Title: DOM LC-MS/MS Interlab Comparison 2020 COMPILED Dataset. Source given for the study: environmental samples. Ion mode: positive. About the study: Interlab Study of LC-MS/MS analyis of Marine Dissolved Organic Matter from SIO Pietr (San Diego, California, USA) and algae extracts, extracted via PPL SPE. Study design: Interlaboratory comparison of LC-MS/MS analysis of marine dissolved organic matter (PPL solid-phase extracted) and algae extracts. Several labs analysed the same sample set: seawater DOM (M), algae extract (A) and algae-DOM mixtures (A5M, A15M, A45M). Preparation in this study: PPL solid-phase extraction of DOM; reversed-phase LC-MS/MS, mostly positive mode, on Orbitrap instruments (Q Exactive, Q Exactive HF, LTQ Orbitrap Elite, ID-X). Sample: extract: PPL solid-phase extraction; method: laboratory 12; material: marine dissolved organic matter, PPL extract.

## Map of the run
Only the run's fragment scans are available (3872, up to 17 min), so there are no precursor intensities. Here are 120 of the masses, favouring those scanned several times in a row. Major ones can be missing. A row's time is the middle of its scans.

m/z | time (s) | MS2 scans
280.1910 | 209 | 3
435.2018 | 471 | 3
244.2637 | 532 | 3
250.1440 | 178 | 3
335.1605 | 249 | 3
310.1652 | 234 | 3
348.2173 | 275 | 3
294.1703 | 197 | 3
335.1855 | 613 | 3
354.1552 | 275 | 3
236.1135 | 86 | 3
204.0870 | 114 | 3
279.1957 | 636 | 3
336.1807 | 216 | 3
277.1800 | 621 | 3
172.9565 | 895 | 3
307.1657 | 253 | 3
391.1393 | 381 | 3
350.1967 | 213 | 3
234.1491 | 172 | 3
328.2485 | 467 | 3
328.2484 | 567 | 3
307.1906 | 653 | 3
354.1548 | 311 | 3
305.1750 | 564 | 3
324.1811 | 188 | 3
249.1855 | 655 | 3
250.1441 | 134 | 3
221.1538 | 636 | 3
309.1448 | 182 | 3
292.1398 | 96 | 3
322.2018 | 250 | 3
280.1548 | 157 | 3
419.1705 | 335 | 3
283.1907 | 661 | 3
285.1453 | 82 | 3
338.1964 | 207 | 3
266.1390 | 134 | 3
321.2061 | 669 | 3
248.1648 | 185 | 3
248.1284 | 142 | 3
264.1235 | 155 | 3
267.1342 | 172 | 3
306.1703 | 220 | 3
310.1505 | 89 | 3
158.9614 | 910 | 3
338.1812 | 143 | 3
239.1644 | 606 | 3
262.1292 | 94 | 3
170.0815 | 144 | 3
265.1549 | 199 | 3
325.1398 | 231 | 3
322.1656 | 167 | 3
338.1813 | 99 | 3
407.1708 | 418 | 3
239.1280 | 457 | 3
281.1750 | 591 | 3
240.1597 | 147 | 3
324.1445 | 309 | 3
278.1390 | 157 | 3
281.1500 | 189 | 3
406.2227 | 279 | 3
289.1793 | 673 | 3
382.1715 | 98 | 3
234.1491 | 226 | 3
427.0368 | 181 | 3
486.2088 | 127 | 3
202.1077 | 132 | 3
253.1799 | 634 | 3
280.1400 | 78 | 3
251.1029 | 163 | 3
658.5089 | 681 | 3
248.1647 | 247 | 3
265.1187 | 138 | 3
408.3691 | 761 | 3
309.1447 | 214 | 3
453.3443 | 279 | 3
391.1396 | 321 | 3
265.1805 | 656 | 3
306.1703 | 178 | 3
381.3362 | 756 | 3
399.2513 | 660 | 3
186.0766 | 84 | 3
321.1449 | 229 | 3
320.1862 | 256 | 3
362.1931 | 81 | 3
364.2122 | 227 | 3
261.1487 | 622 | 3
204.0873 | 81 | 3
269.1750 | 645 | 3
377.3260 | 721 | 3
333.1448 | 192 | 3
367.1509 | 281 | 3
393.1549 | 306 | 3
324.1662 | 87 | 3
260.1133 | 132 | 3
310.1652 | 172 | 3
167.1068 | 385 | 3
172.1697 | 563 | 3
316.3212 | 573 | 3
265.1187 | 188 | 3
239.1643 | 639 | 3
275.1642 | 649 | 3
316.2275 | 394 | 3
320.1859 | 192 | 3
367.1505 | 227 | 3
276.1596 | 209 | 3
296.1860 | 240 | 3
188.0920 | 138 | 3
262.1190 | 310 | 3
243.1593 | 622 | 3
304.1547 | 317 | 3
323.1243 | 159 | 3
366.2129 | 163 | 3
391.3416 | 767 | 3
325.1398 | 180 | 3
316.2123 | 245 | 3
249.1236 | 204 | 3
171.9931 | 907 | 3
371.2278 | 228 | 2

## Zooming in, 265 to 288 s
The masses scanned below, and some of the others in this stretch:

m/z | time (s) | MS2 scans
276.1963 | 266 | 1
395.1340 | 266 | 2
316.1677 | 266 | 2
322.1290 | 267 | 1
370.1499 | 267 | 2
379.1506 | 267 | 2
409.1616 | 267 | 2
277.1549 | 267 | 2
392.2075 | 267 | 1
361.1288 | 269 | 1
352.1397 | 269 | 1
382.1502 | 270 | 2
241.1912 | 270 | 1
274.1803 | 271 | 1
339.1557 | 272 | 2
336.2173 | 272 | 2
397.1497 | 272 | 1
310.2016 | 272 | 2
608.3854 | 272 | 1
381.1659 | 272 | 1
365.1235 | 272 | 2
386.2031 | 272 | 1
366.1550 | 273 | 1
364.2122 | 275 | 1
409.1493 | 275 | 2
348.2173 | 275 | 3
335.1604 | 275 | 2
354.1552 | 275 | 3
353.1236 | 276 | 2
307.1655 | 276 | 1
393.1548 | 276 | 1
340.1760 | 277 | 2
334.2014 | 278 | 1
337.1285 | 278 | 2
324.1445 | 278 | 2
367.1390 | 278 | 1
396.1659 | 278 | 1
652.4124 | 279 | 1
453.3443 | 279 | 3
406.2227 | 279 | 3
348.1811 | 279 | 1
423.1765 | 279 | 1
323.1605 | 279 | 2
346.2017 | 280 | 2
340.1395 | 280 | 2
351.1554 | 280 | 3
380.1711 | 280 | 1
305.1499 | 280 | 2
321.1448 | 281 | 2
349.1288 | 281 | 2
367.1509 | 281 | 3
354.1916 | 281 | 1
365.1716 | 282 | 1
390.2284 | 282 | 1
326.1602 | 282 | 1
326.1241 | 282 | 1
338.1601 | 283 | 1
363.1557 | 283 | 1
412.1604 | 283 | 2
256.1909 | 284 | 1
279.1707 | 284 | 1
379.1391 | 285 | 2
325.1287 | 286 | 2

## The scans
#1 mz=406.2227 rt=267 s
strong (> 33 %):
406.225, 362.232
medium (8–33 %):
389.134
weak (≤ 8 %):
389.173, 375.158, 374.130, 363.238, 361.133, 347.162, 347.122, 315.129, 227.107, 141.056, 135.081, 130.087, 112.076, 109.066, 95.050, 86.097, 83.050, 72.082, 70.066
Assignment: Ion formula C22H32NO6+; adduct and structure open. Estimated probability 0.90.
Assigned peaks: 83.050 C5H7O+; 95.050 C6H7O+; 109.066 C7H9O+; 135.081 C9H11O+; 141.056 C7H9O3+; 227.107 C15H15O2+; 362.232 C21H32NO4+; 406.225 precursor

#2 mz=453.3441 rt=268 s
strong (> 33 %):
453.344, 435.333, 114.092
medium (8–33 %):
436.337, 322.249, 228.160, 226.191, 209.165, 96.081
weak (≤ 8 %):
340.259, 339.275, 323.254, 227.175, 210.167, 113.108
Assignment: Ion formula C24H45N4O4+; adduct and structure open. Estimated probability 0.99. Class: Lactams.
Assigned peaks: 96.081 C6H10N+; 113.108 C6H13N2+; 114.092 C6H12NO+; 209.165 C12H21N2O+; 226.191 C12H24N3O+; 227.175 C12H23N2O2+; 228.160 C12H22NO3+; 322.249 C18H32N3O2+; 339.275 C18H35N4O2+; 435.333 C24H43N4O3+; 453.344 precursor

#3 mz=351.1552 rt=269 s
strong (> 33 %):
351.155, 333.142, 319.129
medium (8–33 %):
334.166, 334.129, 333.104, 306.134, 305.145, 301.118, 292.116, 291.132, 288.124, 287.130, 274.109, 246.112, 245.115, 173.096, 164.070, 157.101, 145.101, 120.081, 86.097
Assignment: Best ion formula, uncertain: C17H23N2O6+. This scan alone may not settle the call. Estimated probability 0.90.
Assigned peaks: 86.097 C5H12N+; 120.081 C8H10N+; 145.101 C11H13+; 164.070 C9H10NO2+; 173.096 C12H13O+; 245.115 C10H17N2O5+; 246.112 C14H16NO3+; 274.109 C15H16NO4+; 288.124 C16H18NO4+; 301.118 C16H17N2O4+; 306.134 C16H20NO5+; 319.129 C16H19N2O5+; 334.129 C17H20NO6+; 351.155 precursor

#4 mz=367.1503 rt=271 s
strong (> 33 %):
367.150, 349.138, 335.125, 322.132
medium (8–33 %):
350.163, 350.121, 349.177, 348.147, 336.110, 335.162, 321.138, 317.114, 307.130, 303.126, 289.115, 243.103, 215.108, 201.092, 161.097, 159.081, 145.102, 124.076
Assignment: Best ion formula, uncertain: C17H23N2O7+. This ion alone may not settle the call. Estimated probability 0.69.
Assigned peaks: 124.076 C7H10NO+; 145.102 C11H13+; 159.081 C11H11O+; 161.097 C11H13O+; 201.092 C13H13O2+; 215.108 C14H15O2+; 243.103 C15H15O3+; 289.115 C12H19NO7+•; 307.130 C15H19N2O5+; 317.114 C16H17N2O5+; 335.125 C16H19N2O6+; 336.110 C16H18NO7+; 367.150 precursor

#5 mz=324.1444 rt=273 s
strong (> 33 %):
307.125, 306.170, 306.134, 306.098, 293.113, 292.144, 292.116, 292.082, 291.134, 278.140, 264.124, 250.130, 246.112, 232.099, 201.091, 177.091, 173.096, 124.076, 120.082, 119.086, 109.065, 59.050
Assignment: Ion formula C16H22NO6+; adduct and structure open. Estimated probability 1.00.
Assigned peaks: 59.050 C3H7O+; 109.065 C7H9O+; 119.086 C9H11+; 120.082 C8H10N+; 124.076 C7H10NO+; 173.096 C12H13O+; 177.091 C11H13O2+; 201.091 C13H13O2+; 232.099 C13H14NO3+; 246.112 C14H16NO3+; 264.124 C14H18NO4+; 278.140 C15H20NO4+; 306.134 C16H20NO5+

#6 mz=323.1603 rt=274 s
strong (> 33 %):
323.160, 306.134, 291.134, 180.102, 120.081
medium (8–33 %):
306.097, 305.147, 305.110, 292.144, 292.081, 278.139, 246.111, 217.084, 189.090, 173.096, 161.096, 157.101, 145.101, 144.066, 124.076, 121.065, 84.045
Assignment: Best ion formula, uncertain: C16H23N2O5+. Estimated probability 0.82.
Assigned peaks: 84.045 C4H6NO+; 120.081 C8H10N+; 121.065 C8H9O+; 124.076 C7H10NO+; 144.066 C6H10NO3+; 145.101 C11H13+; 157.101 C12H13+; 161.096 C11H13O+; 173.096 C12H13O+; 180.102 C10H14NO2+; 278.139 C15H20NO4+; 291.134 C15H19N2O4+; 292.144 C15H20N2O4+•; 306.134 C16H20NO5+; 323.160 precursor

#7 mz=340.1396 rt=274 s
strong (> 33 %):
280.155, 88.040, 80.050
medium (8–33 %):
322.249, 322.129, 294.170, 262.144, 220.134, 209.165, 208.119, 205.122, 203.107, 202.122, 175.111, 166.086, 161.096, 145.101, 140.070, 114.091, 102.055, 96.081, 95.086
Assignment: Ion formula C16H22NO7+; adduct and structure open. Estimated probability 0.99.
Assigned peaks: 80.050 C5H6N+; 88.040 C3H6NO2+; 95.086 C7H11+; 96.081 C6H10N+; 102.055 C4H8NO2+; 114.091 C6H12NO+; 140.070 C7H10NO2+; 145.101 C11H13+; 166.086 C9H12NO2+; 202.122 C13H16NO+; 203.107 C13H15O2+; 205.122 C13H17O2+; 208.119 C8H18NO5+; 220.134 C13H18NO2+; 262.144 C15H20NO3+; 322.129 C16H20NO6+

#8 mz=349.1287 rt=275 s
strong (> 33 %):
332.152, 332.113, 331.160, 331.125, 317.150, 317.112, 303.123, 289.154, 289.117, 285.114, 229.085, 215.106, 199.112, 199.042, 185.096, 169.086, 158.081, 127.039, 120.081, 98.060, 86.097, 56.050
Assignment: Reads as metal adduct ion. Estimated probability 0.52.

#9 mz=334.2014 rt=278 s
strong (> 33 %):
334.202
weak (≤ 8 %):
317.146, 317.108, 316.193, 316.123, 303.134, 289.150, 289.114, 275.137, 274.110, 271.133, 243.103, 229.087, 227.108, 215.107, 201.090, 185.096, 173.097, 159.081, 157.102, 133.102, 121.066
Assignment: Best ion formula, uncertain: C19H28NO4+.

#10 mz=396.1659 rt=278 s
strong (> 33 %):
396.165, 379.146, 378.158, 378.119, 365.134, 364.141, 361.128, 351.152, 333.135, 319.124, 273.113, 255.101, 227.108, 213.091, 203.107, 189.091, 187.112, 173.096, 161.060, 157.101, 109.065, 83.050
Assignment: Ion formula C19H26NO8+; adduct and structure open. Estimated probability 0.99.
Assigned peaks: 83.050 C5H7O+; 109.065 C7H9O+; 157.101 C12H13+; 161.060 C10H9O2+; 173.096 C12H13O+; 187.112 C13H15O+; 189.091 C12H13O2+; 203.107 C13H15O2+; 213.091 C14H13O2+; 227.108 C15H15O2+; 255.101 C16H15O3+; 273.113 C16H17O4+; 333.135 C18H21O6+; 361.128 C19H21O7+; 364.141 C18H22NO7+; 378.158 C19H24NO7+; 396.165 precursor

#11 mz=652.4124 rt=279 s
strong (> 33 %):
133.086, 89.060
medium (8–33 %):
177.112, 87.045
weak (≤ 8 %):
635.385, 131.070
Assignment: Level 3: C28H58O15 | [M+NH4]+ | HO-PEG14-OH or isomer | OCCOCCOCCOCCOCCOCCOCCOCCOCCOCCOCCOCCOCCOCCO.
Assigned peaks: 87.045 C4H7O2+; 89.060 C4H9O2+; 131.070 C6H11O3+; 177.112 C8H17O4+; 635.385 C28H59O15+

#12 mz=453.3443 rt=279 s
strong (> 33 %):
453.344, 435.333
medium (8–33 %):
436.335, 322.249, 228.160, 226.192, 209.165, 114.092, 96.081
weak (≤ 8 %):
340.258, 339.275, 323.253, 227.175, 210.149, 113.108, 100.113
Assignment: Ion formula C24H45N4O4+; adduct and structure open. Estimated probability 0.99. Class: Lactams.
Assigned peaks: 96.081 C6H10N+; 100.113 C6H14N+; 113.108 C6H13N2+; 114.092 C6H12NO+; 209.165 C12H21N2O+; 210.149 C12H20NO2+; 226.192 C12H24N3O+; 228.160 C12H22NO3+; 322.249 C18H32N3O2+; 339.275 C18H35N4O2+; 435.333 C24H43N4O3+; 453.344 precursor

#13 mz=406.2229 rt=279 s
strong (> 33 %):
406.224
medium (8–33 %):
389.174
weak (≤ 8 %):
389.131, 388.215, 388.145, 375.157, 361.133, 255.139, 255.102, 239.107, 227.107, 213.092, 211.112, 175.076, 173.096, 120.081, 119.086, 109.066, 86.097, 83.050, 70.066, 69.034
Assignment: Best ion formula, uncertain: C22H32NO6+. Estimated probability 0.89.
Assigned peaks: 69.034 C4H5O+; 70.066 C4H8N+; 83.050 C5H7O+; 86.097 C5H12N+; 109.066 C7H9O+; 119.086 C9H11+; 120.081 C8H10N+; 173.096 C12H13O+; 175.076 C11H11O2+; 211.112 C15H15O+; 213.092 C14H13O2+; 227.107 C15H15O2+; 255.139 C17H19O2+; 388.215 C22H30NO5+; 406.224 precursor

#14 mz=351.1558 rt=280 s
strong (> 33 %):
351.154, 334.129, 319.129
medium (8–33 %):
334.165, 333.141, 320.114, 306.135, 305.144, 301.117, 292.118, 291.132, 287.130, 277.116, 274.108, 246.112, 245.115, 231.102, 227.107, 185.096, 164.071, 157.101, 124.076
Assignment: Best ion formula, uncertain: C17H23N2O6+. This scan alone may not settle the call. Estimated probability 0.88.
Assigned peaks: 124.076 C7H10NO+; 157.101 C12H13+; 164.071 C9H10NO2+; 185.096 C13H13O+; 227.107 C15H15O2+; 231.102 C14H15O3+; 245.115 C10H17N2O5+; 246.112 C14H16NO3+; 274.108 C15H16NO4+; 292.118 C15H18NO5+; 306.135 C16H20NO5+; 319.129 C16H19N2O5+; 320.114 C16H18NO6+; 334.129 C17H20NO6+; 351.154 precursor

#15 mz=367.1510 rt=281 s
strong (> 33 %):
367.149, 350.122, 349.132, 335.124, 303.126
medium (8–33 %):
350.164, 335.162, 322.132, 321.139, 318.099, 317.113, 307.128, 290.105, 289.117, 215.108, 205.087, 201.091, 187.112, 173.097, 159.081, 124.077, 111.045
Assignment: Ion formula C17H23N2O7+; adduct and structure open. This ion alone may not settle the call. Estimated probability 0.90.
Assigned peaks: 111.045 C6H7O2+; 124.077 C7H10NO+; 159.081 C11H11O+; 173.097 C12H13O+; 187.112 C13H15O+; 201.091 C13H13O2+; 205.087 C12H13O3+; 215.108 C14H15O2+; 289.117 C12H19NO7+•; 290.105 C15H16NO5+; 317.113 C16H17N2O5+; 318.099 C16H16NO6+; 322.132 C16H20NO6+; 335.124 C16H19N2O6+; 367.149 precursor

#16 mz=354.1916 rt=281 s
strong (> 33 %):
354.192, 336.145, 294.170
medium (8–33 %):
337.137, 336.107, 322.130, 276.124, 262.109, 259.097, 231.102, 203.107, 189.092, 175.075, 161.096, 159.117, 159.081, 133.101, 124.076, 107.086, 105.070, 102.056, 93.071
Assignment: Best ion formula, uncertain: C18H28NO6+. Estimated probability 0.72.
Assigned peaks: 93.071 C7H9+; 102.056 C4H8NO2+; 105.070 C8H9+; 107.086 C8H11+; 124.076 C7H10NO+; 159.081 C11H11O+; 159.117 C12H15+; 161.096 C11H13O+; 175.075 C11H11O2+; 189.092 C12H13O2+; 203.107 C13H15O2+; 259.097 C15H15O4+; 276.124 C15H18NO4+; 294.170 C16H24NO4+; 354.192 precursor

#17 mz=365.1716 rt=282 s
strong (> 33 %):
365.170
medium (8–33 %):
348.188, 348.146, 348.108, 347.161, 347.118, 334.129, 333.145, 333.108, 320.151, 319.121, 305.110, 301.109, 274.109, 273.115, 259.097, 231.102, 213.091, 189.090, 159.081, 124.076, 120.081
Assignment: Best ion formula, uncertain: C18H25N2O6+. Estimated probability 0.66.
Assigned peaks: 120.081 C8H10N+; 124.076 C7H10NO+; 159.081 C11H11O+; 213.091 C14H13O2+; 231.102 C14H15O3+; 259.097 C15H15O4+; 273.115 C16H17O4+; 274.109 C15H16NO4+; 301.109 C17H17O5+; 320.151 C17H22NO5+; 333.145 C17H21N2O5+; 334.129 C17H20NO6+; 347.161 C18H23N2O5+; 348.146 C18H22NO6+; 365.170 precursor

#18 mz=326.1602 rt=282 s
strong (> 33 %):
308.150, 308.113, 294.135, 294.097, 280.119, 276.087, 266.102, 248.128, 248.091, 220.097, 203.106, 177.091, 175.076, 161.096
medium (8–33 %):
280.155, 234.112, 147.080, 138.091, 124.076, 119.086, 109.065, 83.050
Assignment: Mass differences fit H2O to 308.150, CH4O to 294.135, CH2O2 to 280.155, C2H6O to 280.119. Fragments with one fitting formula: 124.076 C7H10NO+, 119.086 C9H11+, 83.050 C5H7O+. No confident formula. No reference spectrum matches.

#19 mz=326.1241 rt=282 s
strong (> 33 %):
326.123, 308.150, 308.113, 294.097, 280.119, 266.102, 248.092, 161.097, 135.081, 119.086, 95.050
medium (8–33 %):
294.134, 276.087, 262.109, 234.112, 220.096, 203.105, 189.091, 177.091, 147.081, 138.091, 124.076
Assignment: Ion formula C15H20NO7+; adduct and structure open. Estimated probability 0.97.
Assigned peaks: 95.050 C6H7O+; 119.086 C9H11+; 124.076 C7H10NO+; 135.081 C9H11O+; 138.091 C8H12NO+; 147.081 C10H11O+; 161.097 C11H13O+; 177.091 C11H13O2+; 189.091 C12H13O2+; 248.092 C13H14NO4+; 262.109 C14H16NO4+; 266.102 C13H16NO5+; 276.087 C14H14NO5+; 280.119 C14H18NO5+; 294.097 C14H16NO6+; 308.113 C15H18NO6+; 326.123 precursor

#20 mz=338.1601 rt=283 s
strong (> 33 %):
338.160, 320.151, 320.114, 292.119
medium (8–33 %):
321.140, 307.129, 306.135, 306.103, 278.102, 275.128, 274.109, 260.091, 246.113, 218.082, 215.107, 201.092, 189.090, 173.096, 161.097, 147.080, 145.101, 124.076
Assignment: Ion formula C17H24NO6+; adduct and structure open. Estimated probability 0.99.
Assigned peaks: 145.101 C11H13+; 147.080 C10H11O+; 161.097 C11H13O+; 173.096 C12H13O+; 201.092 C13H13O2+; 215.107 C14H15O2+; 218.082 C12H12NO3+; 246.113 C14H16NO3+; 274.109 C15H16NO4+; 275.128 C16H19O4+; 278.102 C14H16NO5+; 292.119 C15H18NO5+; 306.135 C16H20NO5+; 320.151 C17H22NO5+; 338.160 precursor

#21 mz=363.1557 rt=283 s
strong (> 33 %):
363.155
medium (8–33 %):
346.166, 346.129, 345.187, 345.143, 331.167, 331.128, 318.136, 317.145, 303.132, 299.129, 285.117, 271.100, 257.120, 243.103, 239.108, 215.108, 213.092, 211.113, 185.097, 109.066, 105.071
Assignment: Best ion formula, uncertain: C18H23N2O6+. Estimated probability 0.66.
Assigned peaks: 105.071 C8H9+; 109.066 C7H9O+; 185.097 C13H13O+; 211.113 C15H15O+; 213.092 C14H13O2+; 215.108 C14H15O2+; 239.108 C16H15O2+; 243.103 C15H15O3+; 318.136 C17H20NO5+; 331.128 C17H19N2O5+; 346.129 C18H20NO6+; 363.155 precursor

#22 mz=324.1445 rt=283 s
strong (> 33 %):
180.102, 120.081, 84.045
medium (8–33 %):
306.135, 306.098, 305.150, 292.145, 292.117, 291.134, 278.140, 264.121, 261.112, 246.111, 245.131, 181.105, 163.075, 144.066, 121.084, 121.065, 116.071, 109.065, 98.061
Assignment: Ion C16H22NO6+, likely [M+H]+ of C16H21NO6; structure open. Estimated probability 0.92. Class: Carboxylic acids and derivatives.
Assigned peaks: 84.045 C4H6NO+; 98.061 C5H8NO+; 109.065 C7H9O+; 116.071 C5H10NO2+; 120.081 C8H10N+; 121.065 C8H9O+; 144.066 C6H10NO3+; 163.075 C10H11O2+; 180.102 C10H14NO2+; 261.112 C15H17O4+; 278.140 C15H20NO4+; 306.135 C16H20NO5+

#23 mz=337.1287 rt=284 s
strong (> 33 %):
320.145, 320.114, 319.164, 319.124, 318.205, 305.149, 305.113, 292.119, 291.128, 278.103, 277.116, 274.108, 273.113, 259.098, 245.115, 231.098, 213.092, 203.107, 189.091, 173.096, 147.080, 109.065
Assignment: Best ion formula, uncertain: C17H21O7+.

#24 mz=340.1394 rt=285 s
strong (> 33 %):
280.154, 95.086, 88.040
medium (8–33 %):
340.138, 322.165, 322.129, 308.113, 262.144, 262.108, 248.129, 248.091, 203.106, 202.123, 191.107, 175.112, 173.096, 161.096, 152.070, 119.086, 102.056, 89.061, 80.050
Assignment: Ion formula C16H22NO7+; adduct and structure open. Estimated probability 0.99.
Assigned peaks: 80.050 C5H6N+; 88.040 C3H6NO2+; 89.061 C4H9O2+; 95.086 C7H11+; 102.056 C4H8NO2+; 119.086 C9H11+; 152.070 C8H10NO2+; 161.096 C11H13O+; 173.096 C12H13O+; 175.112 C12H15O+; 191.107 C12H15O2+; 202.123 C13H16NO+; 248.091 C13H14NO4+; 248.129 C14H18NO3+; 262.108 C14H16NO4+; 262.144 C15H20NO3+; 308.113 C15H18NO6+; 322.129 C16H20NO6+; 340.138 precursor

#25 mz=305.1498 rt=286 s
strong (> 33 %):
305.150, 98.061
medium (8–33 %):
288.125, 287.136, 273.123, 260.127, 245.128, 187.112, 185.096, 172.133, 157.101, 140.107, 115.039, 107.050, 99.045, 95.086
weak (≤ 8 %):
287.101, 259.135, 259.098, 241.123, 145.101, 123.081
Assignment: Ion formula C16H21N2O4+; adduct and structure open. Estimated probability 0.98.
Assigned peaks: 95.086 C7H11+; 98.061 C5H8NO+; 99.045 C5H7O2+; 107.050 C7H7O+; 115.039 C5H7O3+; 140.107 C8H14NO+; 145.101 C11H13+; 157.101 C12H13+; 185.096 C13H13O+; 187.112 C13H15O+; 245.128 C14H17N2O2+; 259.098 C15H15O4+; 288.125 C16H18NO4+; 305.150 precursor

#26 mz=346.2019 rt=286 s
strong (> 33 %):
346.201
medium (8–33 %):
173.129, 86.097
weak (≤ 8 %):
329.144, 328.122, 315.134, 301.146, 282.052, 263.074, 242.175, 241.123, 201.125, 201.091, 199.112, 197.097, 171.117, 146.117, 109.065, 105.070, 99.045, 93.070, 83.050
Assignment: Best ion formula, uncertain: C20H28NO4+. Estimated probability 0.84.
Assigned peaks: 83.050 C5H7O+; 86.097 C5H12N+; 93.070 C7H9+; 99.045 C5H7O2+; 105.070 C8H9+; 109.065 C7H9O+; 146.117 C7H16NO2+; 171.117 C13H15+; 197.097 C14H13O+; 199.112 C14H15O+; 201.091 C13H13O2+; 241.123 C16H17O2+; 242.175 C13H24NO3+; 346.201 precursor

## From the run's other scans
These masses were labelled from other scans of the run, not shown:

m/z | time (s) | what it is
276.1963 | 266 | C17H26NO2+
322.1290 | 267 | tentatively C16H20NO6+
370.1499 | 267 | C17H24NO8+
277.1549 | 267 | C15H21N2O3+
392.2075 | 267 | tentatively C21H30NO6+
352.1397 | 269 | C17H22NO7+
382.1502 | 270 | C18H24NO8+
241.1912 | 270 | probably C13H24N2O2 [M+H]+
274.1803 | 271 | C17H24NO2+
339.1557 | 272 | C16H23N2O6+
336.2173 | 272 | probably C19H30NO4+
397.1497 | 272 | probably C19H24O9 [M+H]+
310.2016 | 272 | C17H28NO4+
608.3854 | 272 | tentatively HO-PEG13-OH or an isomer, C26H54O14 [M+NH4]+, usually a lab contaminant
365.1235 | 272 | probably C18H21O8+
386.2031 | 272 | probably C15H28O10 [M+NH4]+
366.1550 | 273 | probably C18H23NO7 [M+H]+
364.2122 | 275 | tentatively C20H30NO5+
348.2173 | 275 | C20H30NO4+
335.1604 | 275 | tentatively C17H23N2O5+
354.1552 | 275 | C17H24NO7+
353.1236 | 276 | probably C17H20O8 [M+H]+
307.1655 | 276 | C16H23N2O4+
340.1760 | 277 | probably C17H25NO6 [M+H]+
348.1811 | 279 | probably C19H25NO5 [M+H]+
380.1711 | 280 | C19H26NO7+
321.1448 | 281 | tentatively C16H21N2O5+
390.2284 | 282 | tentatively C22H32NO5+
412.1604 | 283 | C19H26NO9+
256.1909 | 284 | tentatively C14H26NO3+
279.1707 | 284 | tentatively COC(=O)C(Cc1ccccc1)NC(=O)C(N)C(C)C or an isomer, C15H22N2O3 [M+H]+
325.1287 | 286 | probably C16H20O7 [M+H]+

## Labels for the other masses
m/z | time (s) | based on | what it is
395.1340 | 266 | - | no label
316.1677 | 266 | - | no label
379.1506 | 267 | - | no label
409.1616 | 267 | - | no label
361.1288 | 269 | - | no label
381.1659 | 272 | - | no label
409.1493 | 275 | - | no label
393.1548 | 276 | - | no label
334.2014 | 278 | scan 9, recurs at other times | tentatively C19H28NO4+ (perhaps background, or a peak's tail)
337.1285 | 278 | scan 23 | tentatively C17H21O7+
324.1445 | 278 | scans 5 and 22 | probably C16H21NO6 [M+H]+
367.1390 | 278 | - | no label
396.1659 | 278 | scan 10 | C19H26NO8+
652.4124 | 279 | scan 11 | tentatively HO-PEG14-OH or an isomer, C28H58O15 [M+NH4]+, usually a lab contaminant
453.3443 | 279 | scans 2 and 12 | C24H45N4O4+
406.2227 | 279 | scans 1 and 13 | C22H32NO6+
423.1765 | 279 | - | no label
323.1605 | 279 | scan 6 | tentatively C16H23N2O5+
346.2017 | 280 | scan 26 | tentatively C20H28NO4+
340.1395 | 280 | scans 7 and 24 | C16H22NO7+
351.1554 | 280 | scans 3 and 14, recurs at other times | tentatively C17H23N2O6+ (perhaps background, or a peak's tail)
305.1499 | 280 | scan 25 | C16H21N2O4+
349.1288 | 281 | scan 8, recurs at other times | probably a metal adduct ion (perhaps background, or a peak's tail)
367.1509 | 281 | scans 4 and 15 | tentatively C17H23N2O7+
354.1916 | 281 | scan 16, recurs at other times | tentatively C18H28NO6+ (perhaps background, or a peak's tail)
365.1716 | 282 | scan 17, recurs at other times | tentatively C18H25N2O6+ (perhaps background, or a peak's tail)
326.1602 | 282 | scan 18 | no label
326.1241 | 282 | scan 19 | C15H20NO7+
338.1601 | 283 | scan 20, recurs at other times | C17H24NO6+ (perhaps background, or a peak's tail)
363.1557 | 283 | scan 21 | tentatively C18H23N2O6+
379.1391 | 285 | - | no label